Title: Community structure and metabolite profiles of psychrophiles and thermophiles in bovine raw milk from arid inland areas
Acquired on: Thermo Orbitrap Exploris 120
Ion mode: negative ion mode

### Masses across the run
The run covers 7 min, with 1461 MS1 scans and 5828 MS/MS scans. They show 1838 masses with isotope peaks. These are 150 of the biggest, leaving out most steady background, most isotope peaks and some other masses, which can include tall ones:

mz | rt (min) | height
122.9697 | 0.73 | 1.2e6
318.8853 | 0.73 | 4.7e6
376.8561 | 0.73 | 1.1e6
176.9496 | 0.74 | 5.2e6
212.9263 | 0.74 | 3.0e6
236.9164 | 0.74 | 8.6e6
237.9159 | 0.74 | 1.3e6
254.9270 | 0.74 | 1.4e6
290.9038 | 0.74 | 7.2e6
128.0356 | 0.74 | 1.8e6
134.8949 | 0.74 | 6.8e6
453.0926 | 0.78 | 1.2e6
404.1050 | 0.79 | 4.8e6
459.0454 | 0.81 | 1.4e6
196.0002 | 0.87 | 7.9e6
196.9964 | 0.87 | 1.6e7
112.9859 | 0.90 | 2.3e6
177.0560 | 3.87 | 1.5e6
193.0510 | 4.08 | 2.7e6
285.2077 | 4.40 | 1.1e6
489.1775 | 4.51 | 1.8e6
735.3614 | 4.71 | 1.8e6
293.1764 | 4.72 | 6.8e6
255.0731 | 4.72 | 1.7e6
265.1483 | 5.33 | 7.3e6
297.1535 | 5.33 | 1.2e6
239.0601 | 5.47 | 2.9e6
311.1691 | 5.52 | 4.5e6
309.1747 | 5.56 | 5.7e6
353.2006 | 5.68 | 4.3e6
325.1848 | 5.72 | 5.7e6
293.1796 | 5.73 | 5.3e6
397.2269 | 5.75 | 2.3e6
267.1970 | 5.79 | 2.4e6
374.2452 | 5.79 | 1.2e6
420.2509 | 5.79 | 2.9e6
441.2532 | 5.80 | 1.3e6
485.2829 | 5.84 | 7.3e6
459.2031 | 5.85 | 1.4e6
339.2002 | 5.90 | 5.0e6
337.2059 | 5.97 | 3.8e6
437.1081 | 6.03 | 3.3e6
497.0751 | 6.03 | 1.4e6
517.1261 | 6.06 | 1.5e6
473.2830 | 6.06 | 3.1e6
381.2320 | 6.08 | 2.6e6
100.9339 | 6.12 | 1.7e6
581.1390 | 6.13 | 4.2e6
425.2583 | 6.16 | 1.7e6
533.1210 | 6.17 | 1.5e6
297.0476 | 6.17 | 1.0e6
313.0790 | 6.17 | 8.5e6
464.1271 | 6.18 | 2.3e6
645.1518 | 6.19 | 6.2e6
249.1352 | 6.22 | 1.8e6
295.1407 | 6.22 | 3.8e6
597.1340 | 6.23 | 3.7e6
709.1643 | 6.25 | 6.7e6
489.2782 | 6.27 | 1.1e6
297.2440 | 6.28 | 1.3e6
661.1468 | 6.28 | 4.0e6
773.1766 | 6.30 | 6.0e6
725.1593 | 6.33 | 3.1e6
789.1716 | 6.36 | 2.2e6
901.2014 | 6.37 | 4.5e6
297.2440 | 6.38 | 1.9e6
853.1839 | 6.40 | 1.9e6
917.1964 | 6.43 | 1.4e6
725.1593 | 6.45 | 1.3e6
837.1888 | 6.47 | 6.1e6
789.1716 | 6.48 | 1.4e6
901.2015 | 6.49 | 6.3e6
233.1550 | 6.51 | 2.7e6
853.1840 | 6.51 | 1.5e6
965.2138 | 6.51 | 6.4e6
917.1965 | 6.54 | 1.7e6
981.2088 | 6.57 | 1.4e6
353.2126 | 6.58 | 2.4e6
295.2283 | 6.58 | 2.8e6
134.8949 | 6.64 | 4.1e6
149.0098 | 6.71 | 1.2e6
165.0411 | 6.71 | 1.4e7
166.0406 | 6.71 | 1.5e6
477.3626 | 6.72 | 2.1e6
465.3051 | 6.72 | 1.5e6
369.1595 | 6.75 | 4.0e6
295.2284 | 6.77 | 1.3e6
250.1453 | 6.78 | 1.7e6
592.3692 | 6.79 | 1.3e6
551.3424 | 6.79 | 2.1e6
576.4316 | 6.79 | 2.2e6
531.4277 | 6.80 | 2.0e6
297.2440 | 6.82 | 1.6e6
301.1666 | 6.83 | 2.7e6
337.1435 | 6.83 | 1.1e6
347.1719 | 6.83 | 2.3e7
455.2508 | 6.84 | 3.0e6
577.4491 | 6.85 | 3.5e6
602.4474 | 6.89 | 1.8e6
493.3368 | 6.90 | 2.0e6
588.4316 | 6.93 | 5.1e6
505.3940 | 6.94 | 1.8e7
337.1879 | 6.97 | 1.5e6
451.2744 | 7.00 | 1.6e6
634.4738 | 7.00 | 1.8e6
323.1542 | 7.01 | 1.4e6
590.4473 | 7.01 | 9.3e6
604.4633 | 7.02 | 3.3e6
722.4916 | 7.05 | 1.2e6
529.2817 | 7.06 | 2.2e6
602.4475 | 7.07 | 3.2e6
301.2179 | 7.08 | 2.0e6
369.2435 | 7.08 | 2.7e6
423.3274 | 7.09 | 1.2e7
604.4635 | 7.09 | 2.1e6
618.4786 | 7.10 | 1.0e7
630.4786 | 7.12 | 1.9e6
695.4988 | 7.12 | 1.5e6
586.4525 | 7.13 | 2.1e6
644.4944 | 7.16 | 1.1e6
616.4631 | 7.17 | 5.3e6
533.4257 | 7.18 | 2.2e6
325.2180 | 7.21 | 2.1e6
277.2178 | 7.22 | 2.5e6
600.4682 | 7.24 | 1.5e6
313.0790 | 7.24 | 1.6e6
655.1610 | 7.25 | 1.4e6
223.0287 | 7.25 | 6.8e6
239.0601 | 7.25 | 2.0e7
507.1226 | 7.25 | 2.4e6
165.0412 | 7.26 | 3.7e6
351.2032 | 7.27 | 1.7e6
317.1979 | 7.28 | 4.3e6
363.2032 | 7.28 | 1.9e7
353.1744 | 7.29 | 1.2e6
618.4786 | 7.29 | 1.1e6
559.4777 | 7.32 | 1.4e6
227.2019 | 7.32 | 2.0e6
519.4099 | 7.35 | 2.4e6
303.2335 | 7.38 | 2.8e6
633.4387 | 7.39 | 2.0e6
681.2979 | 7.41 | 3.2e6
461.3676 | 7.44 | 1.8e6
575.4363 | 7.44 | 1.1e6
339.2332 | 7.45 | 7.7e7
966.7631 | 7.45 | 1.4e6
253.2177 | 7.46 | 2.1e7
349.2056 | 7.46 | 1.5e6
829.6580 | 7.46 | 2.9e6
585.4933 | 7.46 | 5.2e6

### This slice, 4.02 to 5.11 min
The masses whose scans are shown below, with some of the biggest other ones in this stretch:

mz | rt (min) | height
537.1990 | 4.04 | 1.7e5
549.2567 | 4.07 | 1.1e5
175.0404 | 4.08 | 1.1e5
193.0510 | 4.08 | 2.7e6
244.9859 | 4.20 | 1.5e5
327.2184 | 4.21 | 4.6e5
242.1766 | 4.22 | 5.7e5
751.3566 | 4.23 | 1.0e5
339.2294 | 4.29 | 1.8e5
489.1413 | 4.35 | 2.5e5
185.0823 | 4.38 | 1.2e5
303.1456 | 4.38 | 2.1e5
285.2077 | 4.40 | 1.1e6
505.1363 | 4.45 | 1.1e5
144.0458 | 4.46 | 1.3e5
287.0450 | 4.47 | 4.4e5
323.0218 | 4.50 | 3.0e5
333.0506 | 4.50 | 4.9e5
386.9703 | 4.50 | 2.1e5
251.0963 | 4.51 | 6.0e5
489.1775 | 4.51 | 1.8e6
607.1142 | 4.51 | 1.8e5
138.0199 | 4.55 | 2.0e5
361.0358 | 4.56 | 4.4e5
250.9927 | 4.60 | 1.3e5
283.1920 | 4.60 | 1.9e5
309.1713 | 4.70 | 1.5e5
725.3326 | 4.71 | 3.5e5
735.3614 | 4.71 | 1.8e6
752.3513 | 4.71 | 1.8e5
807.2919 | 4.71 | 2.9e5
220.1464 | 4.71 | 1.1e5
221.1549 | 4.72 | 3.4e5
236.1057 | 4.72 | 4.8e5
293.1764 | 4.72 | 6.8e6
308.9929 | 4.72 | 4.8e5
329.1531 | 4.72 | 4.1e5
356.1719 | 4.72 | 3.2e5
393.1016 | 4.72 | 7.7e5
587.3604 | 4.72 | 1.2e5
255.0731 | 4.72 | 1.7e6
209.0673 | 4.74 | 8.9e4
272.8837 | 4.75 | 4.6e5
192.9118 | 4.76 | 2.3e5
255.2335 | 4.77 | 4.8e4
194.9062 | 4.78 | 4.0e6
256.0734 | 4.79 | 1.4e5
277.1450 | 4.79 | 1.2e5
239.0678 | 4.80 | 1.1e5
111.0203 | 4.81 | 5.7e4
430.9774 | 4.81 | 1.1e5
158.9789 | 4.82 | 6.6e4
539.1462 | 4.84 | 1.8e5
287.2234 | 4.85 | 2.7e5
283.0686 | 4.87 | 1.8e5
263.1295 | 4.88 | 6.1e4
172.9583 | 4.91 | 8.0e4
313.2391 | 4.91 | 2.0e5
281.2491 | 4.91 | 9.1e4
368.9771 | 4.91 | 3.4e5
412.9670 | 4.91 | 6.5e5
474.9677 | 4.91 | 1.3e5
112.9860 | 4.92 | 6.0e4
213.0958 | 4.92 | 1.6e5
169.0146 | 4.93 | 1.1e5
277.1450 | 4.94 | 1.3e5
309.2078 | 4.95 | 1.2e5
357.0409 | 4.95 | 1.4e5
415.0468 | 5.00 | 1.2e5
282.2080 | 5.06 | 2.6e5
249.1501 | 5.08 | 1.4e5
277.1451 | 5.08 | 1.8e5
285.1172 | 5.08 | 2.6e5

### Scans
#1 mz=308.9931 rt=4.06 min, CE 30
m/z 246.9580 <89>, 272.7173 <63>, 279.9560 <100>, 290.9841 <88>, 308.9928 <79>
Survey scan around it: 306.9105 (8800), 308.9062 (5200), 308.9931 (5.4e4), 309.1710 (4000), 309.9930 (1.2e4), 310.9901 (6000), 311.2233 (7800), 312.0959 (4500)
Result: Reads as inorganic or metal-containing ion. (p = 0.80)

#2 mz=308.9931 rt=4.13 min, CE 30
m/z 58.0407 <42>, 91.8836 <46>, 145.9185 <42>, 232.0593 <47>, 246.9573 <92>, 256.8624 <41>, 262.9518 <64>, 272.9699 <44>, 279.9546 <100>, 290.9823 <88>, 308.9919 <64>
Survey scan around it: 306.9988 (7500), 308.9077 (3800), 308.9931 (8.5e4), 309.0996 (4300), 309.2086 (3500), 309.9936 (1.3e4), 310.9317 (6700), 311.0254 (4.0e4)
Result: Reads as inorganic or metal-containing ion. (p = 0.80)

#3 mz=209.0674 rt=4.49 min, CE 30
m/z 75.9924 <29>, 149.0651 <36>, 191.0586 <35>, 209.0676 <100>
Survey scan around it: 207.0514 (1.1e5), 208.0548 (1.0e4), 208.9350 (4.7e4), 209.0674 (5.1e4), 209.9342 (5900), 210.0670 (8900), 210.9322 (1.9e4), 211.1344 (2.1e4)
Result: Tentative composition C7H13O7-. This scan alone may not settle the call.

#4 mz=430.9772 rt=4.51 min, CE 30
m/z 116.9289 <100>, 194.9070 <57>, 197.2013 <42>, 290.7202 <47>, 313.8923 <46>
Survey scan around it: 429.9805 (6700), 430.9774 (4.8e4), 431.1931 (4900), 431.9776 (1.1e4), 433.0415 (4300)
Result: Reads as inorganic or metal-containing ion. (p = 0.65)

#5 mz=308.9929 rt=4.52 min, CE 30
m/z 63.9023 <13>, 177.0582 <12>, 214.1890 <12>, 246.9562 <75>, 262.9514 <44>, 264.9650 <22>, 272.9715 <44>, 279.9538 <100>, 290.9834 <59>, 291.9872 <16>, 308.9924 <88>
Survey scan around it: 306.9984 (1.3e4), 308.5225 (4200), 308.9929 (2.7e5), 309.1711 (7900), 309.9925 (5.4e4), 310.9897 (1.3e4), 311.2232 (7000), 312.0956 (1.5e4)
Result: Reads as inorganic or metal-containing ion. (p = 0.80)

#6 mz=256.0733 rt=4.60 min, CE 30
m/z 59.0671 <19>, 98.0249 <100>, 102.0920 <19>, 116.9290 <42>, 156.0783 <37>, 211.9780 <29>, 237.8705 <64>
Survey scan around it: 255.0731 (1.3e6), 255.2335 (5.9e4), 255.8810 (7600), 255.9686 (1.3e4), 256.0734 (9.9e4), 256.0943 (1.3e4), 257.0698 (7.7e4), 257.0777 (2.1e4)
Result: No confident match or formula.

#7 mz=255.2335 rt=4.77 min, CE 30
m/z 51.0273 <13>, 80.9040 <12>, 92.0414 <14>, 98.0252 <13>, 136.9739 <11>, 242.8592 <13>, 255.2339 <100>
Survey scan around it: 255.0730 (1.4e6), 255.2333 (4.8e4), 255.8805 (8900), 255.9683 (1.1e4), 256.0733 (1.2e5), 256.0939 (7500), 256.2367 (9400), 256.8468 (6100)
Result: Tentative composition C16H31O2-. The spectrum may be mixed.

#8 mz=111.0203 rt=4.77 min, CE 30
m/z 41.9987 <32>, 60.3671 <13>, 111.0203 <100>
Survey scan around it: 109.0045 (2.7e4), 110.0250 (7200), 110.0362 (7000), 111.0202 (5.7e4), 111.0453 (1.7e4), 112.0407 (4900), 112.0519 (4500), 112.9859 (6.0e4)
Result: Likely formula C4H4N2O2 ([M-H]-, ion C4H3N2O2-). This scan alone may not settle the call. (p = 0.79).
Chance of each structure for C4H4N2O2 [M-H]-:
- Uracil, O=c1cc[nH]c(=O)[nH]1: 39%
- 4-methylidenepyrazolidine-3,5-dione, C=C1C(=O)NNC1=O: 5%
- other: 56%
Peak assignments:
- 41.9987 CNO- loss of C3H3NO
- 111.0203 precursor

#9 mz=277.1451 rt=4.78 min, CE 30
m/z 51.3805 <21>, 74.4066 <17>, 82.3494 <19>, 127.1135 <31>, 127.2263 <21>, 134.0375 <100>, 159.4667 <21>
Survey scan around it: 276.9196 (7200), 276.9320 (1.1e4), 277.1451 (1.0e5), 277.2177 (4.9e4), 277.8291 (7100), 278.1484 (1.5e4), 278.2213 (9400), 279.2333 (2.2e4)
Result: Likely formula C16H22O4 ([M-H]-, ion C16H21O4-). (p = 0.86).
Chance of each structure for C16H22O4 [M-H]-:
- MEHP, CCCCC(CC)COC(=O)c1ccccc1C(=O)O: 16%
- Octyl hydrogen phthalate, CCCCCCCCOC(=O)c1ccccc1C(=O)O: 11%
- other: 73%
Peak assignments:
- 127.1135 C8H15O-
- 134.0375 C8H6O2-•

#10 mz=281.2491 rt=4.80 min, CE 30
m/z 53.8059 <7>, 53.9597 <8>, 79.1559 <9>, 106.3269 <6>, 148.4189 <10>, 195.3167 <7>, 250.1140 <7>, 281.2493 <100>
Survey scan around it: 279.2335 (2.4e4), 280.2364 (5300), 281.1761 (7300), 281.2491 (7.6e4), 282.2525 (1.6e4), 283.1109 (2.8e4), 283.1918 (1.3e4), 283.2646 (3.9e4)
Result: Ion formula C18H33O2-; adduct and structure open. This scan alone may not settle the call.

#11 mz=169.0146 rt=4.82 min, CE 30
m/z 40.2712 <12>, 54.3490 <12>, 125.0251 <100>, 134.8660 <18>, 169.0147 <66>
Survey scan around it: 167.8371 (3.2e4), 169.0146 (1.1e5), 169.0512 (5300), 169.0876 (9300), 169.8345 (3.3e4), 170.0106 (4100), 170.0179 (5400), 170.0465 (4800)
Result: Tentatively Gallic acid, O=C(O)c1cc(O)c(O)c(O)c1 (C7H6O5, [M-H]-). (p = 0.51).
Chance of each structure for C7H6O5 [M-H]-:
- Gallic acid, O=C(O)c1cc(O)c(O)c(O)c1: 51%
- Phloroglucinol carboxylic acid, O=C(O)c1c(O)cc(O)cc1O: 8%
- other: 41%
Peak assignments:
- 125.0251 C6H5O3- loss of CO2
- 169.0147 precursor

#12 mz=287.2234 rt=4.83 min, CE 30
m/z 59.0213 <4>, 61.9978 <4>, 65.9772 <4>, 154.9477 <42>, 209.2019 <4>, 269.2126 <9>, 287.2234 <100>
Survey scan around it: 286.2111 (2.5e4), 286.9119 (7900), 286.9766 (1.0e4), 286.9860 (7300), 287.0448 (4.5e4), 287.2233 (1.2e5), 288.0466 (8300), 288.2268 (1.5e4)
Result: Tentative composition C16H31O4-.

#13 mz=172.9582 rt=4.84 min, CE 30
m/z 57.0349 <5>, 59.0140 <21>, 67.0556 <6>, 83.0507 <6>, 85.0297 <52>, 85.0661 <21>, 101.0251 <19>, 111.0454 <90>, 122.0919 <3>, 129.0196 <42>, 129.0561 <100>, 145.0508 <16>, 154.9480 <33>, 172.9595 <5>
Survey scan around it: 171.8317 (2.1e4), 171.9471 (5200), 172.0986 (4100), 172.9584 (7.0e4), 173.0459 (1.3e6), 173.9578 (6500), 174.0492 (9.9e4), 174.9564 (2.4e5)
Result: Losses from the precursor: H2O to 154.9480. The spectrum may be mixed.

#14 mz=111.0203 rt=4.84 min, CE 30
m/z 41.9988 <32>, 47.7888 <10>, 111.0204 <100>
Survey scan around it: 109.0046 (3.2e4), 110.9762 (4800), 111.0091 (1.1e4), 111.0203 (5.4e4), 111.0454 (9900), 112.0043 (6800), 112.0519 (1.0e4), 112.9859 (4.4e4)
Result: Ion formula C4H3N2O2-; adduct and structure open. This scan alone may not settle the call. (p = 0.98).
Chance of each structure for C4H4N2O2 [M-H]-:
- Uracil, O=c1cc[nH]c(=O)[nH]1: 35%
- 4-methylidenepyrazolidine-3,5-dione, C=C1C(=O)NNC1=O: 4%
- other: 61%
Peak assignments:
- 41.9988 CNO- loss of C3H3NO
- 111.0204 precursor

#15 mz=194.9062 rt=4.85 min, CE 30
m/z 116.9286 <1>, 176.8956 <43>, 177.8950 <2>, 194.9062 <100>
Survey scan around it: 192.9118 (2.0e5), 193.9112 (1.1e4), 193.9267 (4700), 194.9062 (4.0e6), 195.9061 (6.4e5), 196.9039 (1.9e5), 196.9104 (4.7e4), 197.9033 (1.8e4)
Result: Reads as inorganic or metal-containing ion. (p = 0.80)

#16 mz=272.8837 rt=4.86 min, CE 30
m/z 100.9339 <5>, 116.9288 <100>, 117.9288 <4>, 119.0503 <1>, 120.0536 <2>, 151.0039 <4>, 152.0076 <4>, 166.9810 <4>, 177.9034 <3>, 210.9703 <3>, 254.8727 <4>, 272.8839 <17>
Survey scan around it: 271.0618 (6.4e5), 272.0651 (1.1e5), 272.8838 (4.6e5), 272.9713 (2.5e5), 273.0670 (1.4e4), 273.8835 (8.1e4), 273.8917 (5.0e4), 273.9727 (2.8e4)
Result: Reads as inorganic or metal-containing ion. (p = 0.80)

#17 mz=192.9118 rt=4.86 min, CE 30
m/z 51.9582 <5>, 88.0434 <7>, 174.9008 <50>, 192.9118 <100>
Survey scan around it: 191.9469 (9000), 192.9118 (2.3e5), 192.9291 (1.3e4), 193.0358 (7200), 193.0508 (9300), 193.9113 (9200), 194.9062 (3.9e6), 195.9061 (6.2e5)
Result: Reads as inorganic or metal-containing ion. This scan alone may not settle the call. (p = 0.78)

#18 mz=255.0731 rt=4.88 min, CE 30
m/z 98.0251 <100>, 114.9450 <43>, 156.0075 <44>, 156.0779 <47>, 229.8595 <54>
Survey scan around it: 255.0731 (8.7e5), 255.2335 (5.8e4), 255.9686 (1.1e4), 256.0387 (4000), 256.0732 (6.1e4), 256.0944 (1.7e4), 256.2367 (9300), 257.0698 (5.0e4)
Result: Tentative composition C8H15O9-. This ion alone may not settle the call.

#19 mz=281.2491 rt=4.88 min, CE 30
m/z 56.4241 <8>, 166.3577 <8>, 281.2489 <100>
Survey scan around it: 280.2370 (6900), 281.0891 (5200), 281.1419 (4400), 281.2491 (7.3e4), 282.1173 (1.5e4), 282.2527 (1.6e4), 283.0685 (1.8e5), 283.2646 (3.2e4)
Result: Ion formula C18H33O2-; adduct and structure open. This scan alone may not settle the call.

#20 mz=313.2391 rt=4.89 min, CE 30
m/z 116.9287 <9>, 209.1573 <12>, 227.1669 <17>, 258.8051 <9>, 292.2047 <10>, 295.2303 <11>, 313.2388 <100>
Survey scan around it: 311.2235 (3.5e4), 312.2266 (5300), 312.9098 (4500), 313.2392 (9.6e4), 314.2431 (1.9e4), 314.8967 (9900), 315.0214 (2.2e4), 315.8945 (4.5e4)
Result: Ion formula C18H33O4-; adduct and structure open.

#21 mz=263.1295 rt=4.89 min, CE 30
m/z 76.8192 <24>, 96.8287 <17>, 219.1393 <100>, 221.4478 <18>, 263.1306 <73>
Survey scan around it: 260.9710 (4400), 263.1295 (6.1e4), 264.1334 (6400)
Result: Ion formula C15H19O4-; adduct and structure open. This scan alone may not settle the call. (p = 0.92).
Chance of each structure for C15H20O4 [M-H]-:
- Gamma-CEHC, Cc1c(O)cc2c(c1C)OC(C)(CCC(=O)O)CC2: 22%
- other: 78%
Peak assignments:
- 219.1393 C14H19O2- loss of CO2
- 263.1306 precursor

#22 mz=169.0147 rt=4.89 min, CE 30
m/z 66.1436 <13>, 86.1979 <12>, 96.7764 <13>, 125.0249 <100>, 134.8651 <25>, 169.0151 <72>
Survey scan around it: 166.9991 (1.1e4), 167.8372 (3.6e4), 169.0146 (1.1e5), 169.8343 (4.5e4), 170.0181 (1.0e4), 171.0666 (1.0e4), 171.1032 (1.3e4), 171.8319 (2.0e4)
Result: Tentatively Gallic acid, O=C(O)c1cc(O)c(O)c(O)c1 (C7H6O5, [M-H]-). (p = 0.52).
Chance of each structure for C7H6O5 [M-H]-:
- Gallic acid, O=C(O)c1cc(O)c(O)c(O)c1: 52%
- Phloroglucinol carboxylic acid, O=C(O)c1c(O)cc(O)cc1O: 8%
- other: 40%
Peak assignments:
- 125.0249 C6H5O3- loss of CO2
- 169.0151 precursor

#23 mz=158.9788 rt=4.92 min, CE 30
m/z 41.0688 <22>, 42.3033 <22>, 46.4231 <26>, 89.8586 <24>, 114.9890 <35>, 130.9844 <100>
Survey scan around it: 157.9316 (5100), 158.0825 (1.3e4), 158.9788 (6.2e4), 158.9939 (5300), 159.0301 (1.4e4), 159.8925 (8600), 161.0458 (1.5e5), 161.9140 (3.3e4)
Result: Tentative composition CH3O9-. (p = 0.51)

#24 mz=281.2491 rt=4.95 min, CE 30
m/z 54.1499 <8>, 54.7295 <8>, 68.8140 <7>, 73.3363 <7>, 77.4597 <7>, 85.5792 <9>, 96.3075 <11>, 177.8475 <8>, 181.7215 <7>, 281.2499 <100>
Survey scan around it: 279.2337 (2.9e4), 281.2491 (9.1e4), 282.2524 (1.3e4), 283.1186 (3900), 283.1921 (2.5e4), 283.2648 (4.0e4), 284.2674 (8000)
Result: Ion formula C18H33O2-; adduct and structure open. This scan alone may not settle the call.

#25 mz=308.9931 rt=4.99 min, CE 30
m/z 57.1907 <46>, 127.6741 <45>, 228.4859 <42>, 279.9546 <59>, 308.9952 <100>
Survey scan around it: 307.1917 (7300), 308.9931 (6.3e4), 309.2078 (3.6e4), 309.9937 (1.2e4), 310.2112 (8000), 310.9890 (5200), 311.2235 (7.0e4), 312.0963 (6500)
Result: Reads as inorganic or metal-containing ion. This scan alone may not settle the call. (p = 0.78)

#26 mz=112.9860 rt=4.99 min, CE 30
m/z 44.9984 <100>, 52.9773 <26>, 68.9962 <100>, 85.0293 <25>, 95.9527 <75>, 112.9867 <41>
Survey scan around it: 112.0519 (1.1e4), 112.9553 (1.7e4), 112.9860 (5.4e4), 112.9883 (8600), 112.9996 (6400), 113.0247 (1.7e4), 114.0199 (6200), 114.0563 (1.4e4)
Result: Tentatively Trifluoroacetic acid, O=C(O)C(F)(F)F (C2HF3O2, [M-H]-).

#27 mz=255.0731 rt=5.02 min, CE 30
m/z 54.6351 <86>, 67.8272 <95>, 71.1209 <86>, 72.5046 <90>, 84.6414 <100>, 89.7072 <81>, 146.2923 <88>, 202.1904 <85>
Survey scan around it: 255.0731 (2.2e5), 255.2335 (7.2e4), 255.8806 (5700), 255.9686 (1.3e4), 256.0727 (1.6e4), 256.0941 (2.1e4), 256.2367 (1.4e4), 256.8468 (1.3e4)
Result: Tentative composition C8H15O9-. This ion alone may not settle the call. Some main peaks are unassigned, so the spectrum may be mixed.

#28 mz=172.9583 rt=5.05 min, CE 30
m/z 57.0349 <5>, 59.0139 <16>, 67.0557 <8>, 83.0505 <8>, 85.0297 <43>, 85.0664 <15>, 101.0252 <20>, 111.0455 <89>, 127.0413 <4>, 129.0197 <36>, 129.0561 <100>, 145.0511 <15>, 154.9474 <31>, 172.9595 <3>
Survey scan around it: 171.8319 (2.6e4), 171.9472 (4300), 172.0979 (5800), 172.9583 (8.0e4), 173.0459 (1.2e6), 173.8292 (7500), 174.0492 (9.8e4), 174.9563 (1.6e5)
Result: Losses from the precursor: H2O to 154.9474. The spectrum may be mixed.

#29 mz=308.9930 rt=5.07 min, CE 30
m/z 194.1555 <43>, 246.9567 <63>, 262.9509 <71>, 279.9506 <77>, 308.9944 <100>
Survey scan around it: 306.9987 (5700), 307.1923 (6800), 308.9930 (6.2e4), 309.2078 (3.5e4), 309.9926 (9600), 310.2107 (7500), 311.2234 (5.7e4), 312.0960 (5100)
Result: Reads as inorganic or metal-containing ion. (p = 0.80)

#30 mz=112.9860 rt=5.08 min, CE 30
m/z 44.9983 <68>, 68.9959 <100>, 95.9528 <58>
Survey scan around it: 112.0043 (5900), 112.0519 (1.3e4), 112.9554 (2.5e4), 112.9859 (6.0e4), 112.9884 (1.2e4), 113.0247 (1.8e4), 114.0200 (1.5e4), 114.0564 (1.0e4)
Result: Tentatively Trifluoroacetic acid, O=C(O)C(F)(F)F (C2HF3O2, [M-H]-).

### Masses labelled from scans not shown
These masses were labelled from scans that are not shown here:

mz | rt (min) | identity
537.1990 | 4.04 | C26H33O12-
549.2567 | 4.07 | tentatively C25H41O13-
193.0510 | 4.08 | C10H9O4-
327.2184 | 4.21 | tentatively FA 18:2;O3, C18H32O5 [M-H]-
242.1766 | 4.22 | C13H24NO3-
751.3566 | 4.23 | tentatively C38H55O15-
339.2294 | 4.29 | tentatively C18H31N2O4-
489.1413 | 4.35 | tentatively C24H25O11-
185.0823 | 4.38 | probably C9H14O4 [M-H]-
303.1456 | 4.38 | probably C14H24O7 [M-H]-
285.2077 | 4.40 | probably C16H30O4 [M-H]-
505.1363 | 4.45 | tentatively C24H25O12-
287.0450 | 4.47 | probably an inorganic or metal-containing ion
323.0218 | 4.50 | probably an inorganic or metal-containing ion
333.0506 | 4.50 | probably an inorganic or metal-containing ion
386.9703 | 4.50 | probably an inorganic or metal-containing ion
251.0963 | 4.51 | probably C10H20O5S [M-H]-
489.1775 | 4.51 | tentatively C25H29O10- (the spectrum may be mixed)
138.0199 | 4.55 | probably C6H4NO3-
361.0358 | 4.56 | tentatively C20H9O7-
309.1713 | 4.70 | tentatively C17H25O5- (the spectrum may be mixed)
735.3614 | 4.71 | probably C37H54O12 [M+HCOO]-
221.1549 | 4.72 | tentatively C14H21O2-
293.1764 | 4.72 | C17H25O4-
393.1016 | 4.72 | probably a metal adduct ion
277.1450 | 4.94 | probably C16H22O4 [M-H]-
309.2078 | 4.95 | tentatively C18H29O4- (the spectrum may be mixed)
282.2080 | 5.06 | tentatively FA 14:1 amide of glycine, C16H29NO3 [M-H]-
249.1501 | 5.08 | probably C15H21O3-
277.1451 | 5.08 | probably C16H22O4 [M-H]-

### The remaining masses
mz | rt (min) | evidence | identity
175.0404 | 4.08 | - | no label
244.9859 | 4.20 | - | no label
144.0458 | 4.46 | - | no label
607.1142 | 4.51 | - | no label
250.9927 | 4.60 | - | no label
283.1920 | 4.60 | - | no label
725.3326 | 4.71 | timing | probably [M+Cl]- of the molecule that gives 735.3614 (C37H54O12)
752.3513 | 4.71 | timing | probably [M+NO3]- of the molecule that gives 735.3614 (C37H54O12)
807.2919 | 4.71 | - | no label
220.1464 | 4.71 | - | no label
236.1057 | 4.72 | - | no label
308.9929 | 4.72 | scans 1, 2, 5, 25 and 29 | probably an inorganic or metal-containing ion
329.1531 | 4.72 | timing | probably [M+Cl]- of the molecule that gives 293.1764 (C17H26O4)
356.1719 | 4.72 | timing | probably [M+NO3]- of the molecule that gives 293.1764 (C17H26O4)
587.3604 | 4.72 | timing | probably [2M-H]- of the molecule that gives 293.1764 (C17H26O4)
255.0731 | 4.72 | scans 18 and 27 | tentatively C8H15O9-
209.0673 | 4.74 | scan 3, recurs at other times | tentatively C7H13O7- (perhaps background, or a peak's tail)
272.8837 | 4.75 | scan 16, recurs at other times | probably an inorganic or metal-containing ion (perhaps background, or a peak's tail)
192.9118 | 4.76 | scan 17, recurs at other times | probably an inorganic or metal-containing ion (perhaps background, or a peak's tail)
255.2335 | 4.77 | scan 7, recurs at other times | tentatively C16H31O2- (the spectrum may be mixed) (perhaps background, or a peak's tail)
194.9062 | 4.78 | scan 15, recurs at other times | probably an inorganic or metal-containing ion (perhaps background, or a peak's tail)
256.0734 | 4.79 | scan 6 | no label
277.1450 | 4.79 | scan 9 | probably C16H22O4 [M-H]-
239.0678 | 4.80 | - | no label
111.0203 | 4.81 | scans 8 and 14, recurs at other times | probably C4H4N2O2 [M-H]- (perhaps background, or a peak's tail)
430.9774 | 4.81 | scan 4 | probably an inorganic or metal-containing ion
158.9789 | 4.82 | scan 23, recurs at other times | tentatively CH3O9- (perhaps background, or a peak's tail)
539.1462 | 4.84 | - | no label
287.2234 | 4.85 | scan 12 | tentatively C16H31O4-
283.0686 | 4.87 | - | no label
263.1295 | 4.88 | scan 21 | probably C15H19O4-
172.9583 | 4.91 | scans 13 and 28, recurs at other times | no label (perhaps background, or a peak's tail)
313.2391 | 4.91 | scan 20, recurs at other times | probably C18H33O4- (perhaps background, or a peak's tail)
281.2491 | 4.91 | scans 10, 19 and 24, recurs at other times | probably C18H33O2- (perhaps background, or a peak's tail)
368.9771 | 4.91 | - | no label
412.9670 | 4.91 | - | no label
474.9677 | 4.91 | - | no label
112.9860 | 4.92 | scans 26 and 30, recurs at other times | tentatively Trifluoroacetic acid, C2HF3O2 [M-H]-, usually a lab contaminant (perhaps background, or a peak's tail)
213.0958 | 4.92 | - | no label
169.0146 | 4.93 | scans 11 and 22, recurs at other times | tentatively Gallic acid, C7H6O5 [M-H]- (perhaps background, or a peak's tail)
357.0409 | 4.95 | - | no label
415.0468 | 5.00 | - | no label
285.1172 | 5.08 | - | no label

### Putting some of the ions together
- At 4.71 min, 3 masses probably come from one molecule, C37H54O12: 735.3614 [M+HCOO]-, 725.3326 [M+Cl]- and 752.3513 [M+NO3]-.
- At 4.72 min, 4 masses probably come from one molecule, C17H26O4: 293.1764 [M-H]-, 329.1531 [M+Cl]-, 356.1719 [M+NO3]- and 587.3604 [2M-H]-.